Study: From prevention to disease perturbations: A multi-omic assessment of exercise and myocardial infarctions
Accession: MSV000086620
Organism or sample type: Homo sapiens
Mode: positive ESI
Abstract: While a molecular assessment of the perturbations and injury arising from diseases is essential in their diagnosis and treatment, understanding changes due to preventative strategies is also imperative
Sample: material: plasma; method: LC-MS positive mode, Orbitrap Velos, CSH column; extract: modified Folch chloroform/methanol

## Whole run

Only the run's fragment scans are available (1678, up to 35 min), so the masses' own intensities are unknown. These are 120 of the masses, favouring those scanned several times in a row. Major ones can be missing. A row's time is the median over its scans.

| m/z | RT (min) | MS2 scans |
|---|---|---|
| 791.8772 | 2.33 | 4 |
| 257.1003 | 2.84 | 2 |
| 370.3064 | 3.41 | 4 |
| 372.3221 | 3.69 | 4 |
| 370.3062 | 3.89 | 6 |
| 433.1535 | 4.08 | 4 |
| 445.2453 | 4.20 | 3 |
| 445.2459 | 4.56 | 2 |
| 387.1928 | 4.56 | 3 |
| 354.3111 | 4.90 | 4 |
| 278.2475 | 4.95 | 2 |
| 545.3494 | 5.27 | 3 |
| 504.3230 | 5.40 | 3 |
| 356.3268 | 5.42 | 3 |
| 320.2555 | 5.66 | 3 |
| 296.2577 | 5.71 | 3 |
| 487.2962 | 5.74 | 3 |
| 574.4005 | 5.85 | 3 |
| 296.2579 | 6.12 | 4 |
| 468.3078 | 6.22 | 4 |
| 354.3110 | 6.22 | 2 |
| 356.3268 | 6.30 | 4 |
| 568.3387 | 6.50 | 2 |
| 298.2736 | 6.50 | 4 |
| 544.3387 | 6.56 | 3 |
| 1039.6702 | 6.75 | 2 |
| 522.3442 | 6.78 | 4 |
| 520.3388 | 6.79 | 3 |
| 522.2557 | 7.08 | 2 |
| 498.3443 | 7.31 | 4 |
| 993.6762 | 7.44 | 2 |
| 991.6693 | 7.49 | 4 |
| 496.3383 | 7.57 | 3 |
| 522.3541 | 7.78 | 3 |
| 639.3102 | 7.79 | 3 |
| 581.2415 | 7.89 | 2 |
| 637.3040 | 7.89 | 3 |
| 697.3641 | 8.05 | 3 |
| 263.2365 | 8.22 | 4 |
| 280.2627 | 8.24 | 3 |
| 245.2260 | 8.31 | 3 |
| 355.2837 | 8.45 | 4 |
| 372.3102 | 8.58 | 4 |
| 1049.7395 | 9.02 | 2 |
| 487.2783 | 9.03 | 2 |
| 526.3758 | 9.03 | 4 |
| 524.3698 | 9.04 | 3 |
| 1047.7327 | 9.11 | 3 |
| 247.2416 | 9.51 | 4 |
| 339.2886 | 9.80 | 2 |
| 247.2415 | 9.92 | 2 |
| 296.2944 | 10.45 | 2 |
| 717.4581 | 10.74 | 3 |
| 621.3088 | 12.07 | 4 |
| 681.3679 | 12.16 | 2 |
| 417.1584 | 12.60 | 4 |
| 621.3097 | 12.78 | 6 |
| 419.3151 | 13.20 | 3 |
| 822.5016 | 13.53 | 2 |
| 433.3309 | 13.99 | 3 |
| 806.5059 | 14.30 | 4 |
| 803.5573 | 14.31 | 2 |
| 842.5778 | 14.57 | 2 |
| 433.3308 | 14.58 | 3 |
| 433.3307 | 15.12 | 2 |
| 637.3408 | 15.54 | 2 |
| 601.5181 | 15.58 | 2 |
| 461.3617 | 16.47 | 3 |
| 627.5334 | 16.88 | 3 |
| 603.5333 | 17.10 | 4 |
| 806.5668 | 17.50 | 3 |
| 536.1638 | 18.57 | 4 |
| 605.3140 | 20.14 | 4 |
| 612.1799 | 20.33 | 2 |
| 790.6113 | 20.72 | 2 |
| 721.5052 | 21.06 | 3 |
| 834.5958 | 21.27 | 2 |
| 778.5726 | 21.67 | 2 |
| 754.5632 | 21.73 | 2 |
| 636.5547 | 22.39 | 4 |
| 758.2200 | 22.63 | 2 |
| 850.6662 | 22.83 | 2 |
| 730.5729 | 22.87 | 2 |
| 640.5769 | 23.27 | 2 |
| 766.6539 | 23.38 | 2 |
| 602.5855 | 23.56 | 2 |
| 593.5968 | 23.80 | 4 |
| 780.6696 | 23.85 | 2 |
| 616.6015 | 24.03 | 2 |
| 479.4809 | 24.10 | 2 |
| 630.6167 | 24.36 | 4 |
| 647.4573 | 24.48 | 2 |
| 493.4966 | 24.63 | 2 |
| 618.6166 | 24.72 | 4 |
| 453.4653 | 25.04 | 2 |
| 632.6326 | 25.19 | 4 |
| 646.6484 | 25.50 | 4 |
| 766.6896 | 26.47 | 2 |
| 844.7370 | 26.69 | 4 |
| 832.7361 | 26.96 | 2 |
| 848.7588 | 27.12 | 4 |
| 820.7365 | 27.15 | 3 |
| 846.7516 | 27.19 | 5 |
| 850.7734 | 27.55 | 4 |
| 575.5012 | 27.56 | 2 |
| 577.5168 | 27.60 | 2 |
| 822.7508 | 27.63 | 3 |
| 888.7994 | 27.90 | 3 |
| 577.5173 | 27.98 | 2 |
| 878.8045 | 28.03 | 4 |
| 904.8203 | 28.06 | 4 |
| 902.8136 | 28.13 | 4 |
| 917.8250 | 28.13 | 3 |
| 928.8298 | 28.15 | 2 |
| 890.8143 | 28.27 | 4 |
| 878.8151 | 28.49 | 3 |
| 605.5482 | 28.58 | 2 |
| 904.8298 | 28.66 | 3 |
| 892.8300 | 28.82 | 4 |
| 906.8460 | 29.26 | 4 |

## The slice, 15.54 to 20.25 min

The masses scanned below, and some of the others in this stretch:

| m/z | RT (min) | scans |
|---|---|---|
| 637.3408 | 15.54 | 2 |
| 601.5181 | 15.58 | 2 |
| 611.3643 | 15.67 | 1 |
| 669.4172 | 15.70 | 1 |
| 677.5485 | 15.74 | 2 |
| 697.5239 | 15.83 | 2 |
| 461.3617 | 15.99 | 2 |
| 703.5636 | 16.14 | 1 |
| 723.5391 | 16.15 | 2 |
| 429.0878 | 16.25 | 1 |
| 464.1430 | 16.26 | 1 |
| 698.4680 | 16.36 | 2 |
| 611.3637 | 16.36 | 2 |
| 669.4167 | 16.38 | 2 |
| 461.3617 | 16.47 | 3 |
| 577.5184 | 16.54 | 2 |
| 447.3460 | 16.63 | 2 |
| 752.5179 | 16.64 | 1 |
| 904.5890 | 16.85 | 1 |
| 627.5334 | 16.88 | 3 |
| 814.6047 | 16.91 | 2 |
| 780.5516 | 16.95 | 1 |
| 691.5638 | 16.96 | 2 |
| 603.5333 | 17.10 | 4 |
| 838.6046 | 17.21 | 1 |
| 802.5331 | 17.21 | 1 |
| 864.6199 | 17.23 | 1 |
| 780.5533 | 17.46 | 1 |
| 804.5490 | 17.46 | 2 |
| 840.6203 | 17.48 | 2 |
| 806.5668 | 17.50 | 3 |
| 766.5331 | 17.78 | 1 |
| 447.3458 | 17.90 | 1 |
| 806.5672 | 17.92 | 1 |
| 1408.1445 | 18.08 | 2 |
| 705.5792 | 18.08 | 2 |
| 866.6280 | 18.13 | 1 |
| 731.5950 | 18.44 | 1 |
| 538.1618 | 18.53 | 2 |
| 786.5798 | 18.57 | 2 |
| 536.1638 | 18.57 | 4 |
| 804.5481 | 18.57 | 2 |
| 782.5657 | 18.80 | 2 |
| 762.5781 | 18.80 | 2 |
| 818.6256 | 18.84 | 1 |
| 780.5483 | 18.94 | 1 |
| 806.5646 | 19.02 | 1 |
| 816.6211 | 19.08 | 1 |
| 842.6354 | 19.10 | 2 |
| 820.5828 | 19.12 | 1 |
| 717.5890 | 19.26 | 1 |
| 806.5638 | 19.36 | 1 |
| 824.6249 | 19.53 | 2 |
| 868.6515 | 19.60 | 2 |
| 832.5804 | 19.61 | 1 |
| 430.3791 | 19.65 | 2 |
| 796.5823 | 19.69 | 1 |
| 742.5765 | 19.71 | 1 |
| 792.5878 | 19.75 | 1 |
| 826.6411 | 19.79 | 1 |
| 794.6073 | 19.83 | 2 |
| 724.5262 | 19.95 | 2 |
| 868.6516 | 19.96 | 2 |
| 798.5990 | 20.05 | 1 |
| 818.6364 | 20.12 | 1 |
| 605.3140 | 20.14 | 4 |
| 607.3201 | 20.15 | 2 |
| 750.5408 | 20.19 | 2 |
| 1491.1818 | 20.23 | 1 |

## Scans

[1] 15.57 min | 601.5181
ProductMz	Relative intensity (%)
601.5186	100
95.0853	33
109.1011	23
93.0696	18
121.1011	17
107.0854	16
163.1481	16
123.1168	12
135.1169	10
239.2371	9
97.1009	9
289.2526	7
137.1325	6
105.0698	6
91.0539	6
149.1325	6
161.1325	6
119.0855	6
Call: C39H69O4+; most likely C39H70O5 as [M+H-H2O]+. No structure assigned. (p = 0.96).
Peak assignments:
  601.5186 C39H69O4+ precursor
  289.2526 C20H33O+
  239.2371 C16H31O+
  163.1481 C12H19+
  161.1325 C12H17+
  149.1325 C11H17+
  137.1325 C10H17+
  135.1169 C10H15+
  123.1168 C9H15+
  121.1011 C9H13+
  119.0855 C9H11+
  109.1011 C8H13+
  107.0854 C8H11+
  105.0698 C8H9+
  97.1009 C7H13+
  95.0853 C7H11+
  93.0696 C7H9+
  91.0539 C7H7+

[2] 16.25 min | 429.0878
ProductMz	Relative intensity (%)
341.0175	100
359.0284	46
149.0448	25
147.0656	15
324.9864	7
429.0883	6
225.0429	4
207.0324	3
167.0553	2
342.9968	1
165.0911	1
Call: Likely siloxane background ion. (p = 0.95)

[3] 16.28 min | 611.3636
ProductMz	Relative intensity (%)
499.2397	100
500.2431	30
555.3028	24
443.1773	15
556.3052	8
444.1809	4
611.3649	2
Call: Ion formula probably C40H52O3P+. (p = 0.66). Likely class: Benzene and substituted derivatives.
Peak assignments:
  611.3649 C40H52O3P+ precursor
  555.3028 C36H44O3P+
  499.2397 C32H36O3P+
  443.1773 C28H28O3P+
Possible structures for C40H51O3P [M+H]+ (probability):
  CC(C)(C)c1ccc(OP(Oc2ccc(-c3ccccc3)cc2)Oc2ccc(C(C)(C)C)cc2C(C)(C)C)c(C(C)(C)C)c1 (in silico), p=0.10
  not listed, p=0.90

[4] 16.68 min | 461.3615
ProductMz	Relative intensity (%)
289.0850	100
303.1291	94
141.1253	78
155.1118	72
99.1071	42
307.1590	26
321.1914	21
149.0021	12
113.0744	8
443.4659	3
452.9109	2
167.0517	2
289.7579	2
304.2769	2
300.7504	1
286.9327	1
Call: Ion formula C29H49O4+; adduct and structure open. This scan alone may not settle the call. Some main peaks are unassigned, so the spectrum may be mixed.

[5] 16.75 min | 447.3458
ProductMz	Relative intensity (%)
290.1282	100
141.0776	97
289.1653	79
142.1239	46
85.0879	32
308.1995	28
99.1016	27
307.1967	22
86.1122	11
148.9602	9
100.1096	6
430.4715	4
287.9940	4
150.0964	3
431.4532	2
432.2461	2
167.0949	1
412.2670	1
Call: Ion formula probably C28H47O4+. This scan alone may not settle the call. Some main peaks are unassigned, so the spectrum may be mixed.

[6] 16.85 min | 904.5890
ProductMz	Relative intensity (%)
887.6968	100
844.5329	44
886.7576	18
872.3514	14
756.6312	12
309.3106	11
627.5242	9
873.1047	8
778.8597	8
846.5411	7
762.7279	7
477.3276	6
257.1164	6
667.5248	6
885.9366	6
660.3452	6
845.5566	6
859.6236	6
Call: Ion formula probably C47H87NO13P+. Some main peaks are unassigned, so the spectrum may be mixed.

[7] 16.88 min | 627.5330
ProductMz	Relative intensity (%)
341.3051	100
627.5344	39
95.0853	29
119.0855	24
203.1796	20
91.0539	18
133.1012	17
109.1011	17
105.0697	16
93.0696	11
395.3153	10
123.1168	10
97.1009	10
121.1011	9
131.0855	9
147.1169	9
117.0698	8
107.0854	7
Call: Ion formula probably C41H71O4+.
Peak assignments:
  627.5344 C41H71O4+ precursor
  395.3153 C24H43O4+
  341.3051 C21H41O3+
  203.1796 C15H23+
  147.1169 C11H15+
  133.1012 C10H13+
  131.0855 C10H11+
  123.1168 C9H15+
  121.1011 C9H13+
  119.0855 C9H11+
  117.0698 C9H9+
  109.1011 C8H13+
  107.0854 C8H11+
  105.0697 C8H9+
  97.1009 C7H13+
  95.0853 C7H11+
  93.0696 C7H9+
  91.0539 C7H7+

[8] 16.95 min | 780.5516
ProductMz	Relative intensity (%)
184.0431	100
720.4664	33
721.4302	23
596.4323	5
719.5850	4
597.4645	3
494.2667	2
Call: Ion formula probably C44H79NO8P+. (p = 0.87)

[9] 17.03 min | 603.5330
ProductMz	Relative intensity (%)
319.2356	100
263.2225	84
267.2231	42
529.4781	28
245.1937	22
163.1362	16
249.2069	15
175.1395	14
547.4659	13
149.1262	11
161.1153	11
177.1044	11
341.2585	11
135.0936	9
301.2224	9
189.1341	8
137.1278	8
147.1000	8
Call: Ion formula C39H71O4+; adduct and structure open. This scan alone may not settle the call.

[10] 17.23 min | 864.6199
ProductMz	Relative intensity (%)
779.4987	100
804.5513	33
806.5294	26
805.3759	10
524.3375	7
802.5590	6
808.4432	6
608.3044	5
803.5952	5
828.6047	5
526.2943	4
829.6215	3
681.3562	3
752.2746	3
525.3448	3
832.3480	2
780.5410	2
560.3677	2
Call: Ion formula probably C46H90NO11S+. This scan alone may not settle the call. Some main peaks are unassigned, so the spectrum may be mixed.

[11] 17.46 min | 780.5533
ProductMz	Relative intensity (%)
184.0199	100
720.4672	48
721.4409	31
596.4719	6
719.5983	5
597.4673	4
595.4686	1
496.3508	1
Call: Ion formula probably C44H79NO8P+.

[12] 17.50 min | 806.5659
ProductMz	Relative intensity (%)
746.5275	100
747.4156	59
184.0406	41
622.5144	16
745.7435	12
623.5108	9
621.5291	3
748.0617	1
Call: Ion formula probably C46H81NO8P+.

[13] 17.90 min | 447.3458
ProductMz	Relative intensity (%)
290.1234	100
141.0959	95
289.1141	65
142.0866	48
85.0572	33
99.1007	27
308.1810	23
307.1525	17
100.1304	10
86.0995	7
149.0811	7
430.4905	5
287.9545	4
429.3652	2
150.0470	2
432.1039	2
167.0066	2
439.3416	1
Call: Ion formula probably C28H47O4+. This scan alone may not settle the call. Some main peaks are unassigned, so the spectrum may be mixed.

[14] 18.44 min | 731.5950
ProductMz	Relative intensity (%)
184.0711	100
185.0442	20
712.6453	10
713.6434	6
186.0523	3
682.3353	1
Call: Ion formula probably C41H82N2O6P+. The selected precursor is its M+2 isotope peak.

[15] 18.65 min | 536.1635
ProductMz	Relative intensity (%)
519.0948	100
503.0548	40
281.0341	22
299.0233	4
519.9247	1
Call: Likely siloxane background ion. This scan alone may not settle the call. (p = 0.93)

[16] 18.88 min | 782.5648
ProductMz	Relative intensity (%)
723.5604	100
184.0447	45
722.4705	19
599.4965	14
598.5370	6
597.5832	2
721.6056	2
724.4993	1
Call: Ion formula probably C44H81NO8P+. This scan alone may not settle the call.

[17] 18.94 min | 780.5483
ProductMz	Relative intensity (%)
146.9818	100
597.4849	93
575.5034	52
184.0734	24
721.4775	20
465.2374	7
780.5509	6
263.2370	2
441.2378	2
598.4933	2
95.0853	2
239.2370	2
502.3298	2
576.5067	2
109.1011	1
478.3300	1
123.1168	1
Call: C42H80NNaO8P+; most likely C42H80NO8P as [M+Na]+. No structure assigned. (p = 0.83). Likely class: Glycerophospholipids.
Peak assignments:
  780.5509 C42H80NNaO8P+ precursor
  721.4775 C39H71NaO8P+
  575.5034 C37H67O4+
  465.2374 C23H39NaO6P+
  146.9818 C2H5NaO4P+

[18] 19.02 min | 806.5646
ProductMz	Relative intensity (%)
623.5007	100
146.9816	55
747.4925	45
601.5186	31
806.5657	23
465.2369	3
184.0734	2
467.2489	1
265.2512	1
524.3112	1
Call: Ion formula probably C44H82NNaO8P+. (p = 0.74). Likely class: Glycerophospholipids.
Peak assignments:
  806.5657 C44H82NNaO8P+ precursor
  747.4925 C41H73NaO8P+
  146.9816 C2H5NaO4P+

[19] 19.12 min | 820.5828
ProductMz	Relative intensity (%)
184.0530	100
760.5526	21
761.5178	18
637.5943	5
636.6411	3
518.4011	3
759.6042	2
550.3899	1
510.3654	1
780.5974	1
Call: Ion formula probably C47H83NO8P+. This scan alone may not settle the call. (p = 0.78)

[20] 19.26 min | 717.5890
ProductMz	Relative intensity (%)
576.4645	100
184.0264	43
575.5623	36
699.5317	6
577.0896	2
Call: Ion formula probably C40H82N2O6P+. (p = 0.84)

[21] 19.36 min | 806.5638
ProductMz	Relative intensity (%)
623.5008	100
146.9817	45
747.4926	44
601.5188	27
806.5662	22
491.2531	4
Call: Ion formula probably C44H82NNaO8P+. This scan alone may not settle the call. (p = 0.72).
Peak assignments:
  806.5662 C44H82NNaO8P+ precursor
  747.4926 C41H73NaO8P+
  146.9817 C2H5NaO4P+

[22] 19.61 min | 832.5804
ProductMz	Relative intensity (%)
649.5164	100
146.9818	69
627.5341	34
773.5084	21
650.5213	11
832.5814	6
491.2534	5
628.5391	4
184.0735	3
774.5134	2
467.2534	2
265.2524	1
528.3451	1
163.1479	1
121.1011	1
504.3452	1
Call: C46H84NNaO8P+; most likely C46H84NO8P as [M+Na]+. No structure assigned. (p = 0.94). Likely class: Glycerophospholipids.
Peak assignments:
  832.5814 C46H84NNaO8P+ precursor
  773.5084 C43H75NaO8P+
  491.2534 C25H41NaO6P+
  146.9818 C2H5NaO4P+

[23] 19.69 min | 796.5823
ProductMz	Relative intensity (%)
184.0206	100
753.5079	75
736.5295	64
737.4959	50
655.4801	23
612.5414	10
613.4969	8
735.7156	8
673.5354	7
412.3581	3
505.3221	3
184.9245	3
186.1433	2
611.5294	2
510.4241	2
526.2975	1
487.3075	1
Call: Ion formula probably C45H83NO8P+. This scan alone may not settle the call.

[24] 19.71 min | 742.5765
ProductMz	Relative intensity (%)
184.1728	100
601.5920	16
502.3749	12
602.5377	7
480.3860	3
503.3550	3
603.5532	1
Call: Ion formula probably C42H81NO7P+. This scan alone may not settle the call. Some main peaks are unassigned, so the spectrum may be mixed.

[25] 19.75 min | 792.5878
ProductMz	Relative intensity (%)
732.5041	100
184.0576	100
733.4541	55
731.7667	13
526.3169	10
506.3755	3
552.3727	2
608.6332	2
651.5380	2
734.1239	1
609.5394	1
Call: Ion formula probably C46H83NO7P+. This scan alone may not settle the call.

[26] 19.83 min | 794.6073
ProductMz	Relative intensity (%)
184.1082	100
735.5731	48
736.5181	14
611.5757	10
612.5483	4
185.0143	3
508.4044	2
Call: Ion formula probably C46H85NO7P+. This scan alone may not settle the call.

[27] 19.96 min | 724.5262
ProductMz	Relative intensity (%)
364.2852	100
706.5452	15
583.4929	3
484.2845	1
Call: Ion formula probably C41H75NO7P+. This scan alone may not settle the call. (p = 0.83).
Peak assignments:
  364.2852 C22H38NO3+

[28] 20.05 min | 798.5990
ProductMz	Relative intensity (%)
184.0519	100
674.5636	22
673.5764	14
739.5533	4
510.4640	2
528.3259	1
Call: Ion formula probably C45H85NO8P+. (p = 0.89).
Peak assignments:
  674.5636 C42H77NO3P+
  673.5764 C43H77O5+

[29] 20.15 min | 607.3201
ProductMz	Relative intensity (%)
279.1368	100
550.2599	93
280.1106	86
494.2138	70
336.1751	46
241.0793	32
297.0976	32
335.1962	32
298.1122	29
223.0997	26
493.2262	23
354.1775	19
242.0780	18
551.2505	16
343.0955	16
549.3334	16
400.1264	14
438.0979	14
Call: Ion formula probably C33H51O6P2+. The selected precursor is its M+2 isotope peak.

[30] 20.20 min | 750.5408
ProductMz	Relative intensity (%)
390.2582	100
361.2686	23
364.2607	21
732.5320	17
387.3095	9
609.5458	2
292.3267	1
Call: Ion formula C43H77NO7P+; adduct and structure open. This scan alone may not settle the call.

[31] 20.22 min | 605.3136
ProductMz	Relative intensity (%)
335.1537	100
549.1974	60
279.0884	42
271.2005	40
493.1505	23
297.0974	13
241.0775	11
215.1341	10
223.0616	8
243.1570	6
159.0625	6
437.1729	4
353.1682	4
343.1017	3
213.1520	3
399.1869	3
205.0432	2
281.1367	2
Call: Ion formula C33H51O6P2+; adduct and structure open. This scan alone may not settle the call.

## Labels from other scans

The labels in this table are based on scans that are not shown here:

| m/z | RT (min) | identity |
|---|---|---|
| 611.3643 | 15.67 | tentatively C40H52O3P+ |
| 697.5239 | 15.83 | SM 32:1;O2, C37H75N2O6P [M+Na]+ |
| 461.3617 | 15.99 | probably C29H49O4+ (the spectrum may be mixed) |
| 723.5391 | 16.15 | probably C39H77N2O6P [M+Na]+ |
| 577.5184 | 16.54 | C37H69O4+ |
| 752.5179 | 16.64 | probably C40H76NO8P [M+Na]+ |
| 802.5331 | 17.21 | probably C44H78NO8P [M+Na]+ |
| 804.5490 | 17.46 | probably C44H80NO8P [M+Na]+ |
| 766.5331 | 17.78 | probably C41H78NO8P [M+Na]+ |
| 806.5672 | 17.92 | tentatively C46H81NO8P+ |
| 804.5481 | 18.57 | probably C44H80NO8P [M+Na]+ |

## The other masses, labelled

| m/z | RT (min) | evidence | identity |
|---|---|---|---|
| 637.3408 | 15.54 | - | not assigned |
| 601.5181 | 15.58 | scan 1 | probably C39H70O5 [M+H-H2O]+ |
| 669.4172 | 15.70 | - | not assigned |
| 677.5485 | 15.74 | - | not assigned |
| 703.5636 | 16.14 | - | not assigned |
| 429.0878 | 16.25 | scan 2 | probably a siloxane background ion |
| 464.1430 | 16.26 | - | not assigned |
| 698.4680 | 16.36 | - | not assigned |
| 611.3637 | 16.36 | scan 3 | tentatively C40H52O3P+ |
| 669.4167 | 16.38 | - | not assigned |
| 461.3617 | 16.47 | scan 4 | probably C29H49O4+ (the spectrum may be mixed) |
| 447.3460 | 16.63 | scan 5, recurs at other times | tentatively C28H47O4+ (the spectrum may be mixed) (perhaps background, or a peak's tail) |
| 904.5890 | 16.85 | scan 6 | tentatively C47H87NO13P+ (the spectrum may be mixed) |
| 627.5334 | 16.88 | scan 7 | tentatively C41H71O4+ |
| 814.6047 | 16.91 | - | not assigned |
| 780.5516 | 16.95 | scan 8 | tentatively C44H79NO8P+ |
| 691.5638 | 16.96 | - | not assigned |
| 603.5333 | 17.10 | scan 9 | probably C39H71O4+ |
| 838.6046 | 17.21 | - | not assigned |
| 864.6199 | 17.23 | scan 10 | tentatively C46H90NO11S+ (the spectrum may be mixed) |
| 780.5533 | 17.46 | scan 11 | tentatively C44H79NO8P+ |
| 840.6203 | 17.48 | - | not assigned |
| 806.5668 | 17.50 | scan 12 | tentatively C46H81NO8P+ |
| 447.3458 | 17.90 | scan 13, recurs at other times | tentatively C28H47O4+ (the spectrum may be mixed) (perhaps background, or a peak's tail) |
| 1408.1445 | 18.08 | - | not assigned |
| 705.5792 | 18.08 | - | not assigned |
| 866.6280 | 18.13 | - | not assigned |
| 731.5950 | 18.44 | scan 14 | perhaps an isotope peak of C41H82N2O6P+ |
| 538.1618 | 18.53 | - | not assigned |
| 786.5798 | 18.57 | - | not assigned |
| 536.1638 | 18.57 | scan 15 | probably a siloxane background ion |
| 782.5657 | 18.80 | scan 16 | tentatively C44H81NO8P+ |
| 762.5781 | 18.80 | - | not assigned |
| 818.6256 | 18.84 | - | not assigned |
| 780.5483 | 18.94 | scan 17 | probably C42H80NO8P [M+Na]+ |
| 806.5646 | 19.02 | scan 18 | tentatively C44H82NNaO8P+ |
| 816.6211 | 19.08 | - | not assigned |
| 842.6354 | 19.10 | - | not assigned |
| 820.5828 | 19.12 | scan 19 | tentatively C47H83NO8P+ |
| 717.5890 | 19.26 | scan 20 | tentatively C40H82N2O6P+ |
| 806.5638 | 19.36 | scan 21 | tentatively C44H82NNaO8P+ |
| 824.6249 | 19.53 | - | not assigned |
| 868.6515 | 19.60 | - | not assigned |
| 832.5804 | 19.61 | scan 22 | probably C46H84NO8P [M+Na]+ |
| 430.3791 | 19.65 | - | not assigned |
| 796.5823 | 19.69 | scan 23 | tentatively C45H83NO8P+ |
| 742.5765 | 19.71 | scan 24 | tentatively C42H81NO7P+ (the spectrum may be mixed) |
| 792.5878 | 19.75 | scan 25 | tentatively C46H83NO7P+ |
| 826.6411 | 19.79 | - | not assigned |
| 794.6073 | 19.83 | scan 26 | tentatively C46H85NO7P+ |
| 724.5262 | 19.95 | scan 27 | tentatively C41H75NO7P+ |
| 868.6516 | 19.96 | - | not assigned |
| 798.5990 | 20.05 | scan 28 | tentatively C45H85NO8P+ |
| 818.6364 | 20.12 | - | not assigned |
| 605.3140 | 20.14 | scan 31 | probably C33H51O6P2+ |
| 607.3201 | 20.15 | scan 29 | perhaps an isotope peak of C33H51O6P2+ |
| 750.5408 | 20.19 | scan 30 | probably C43H77NO7P+ |
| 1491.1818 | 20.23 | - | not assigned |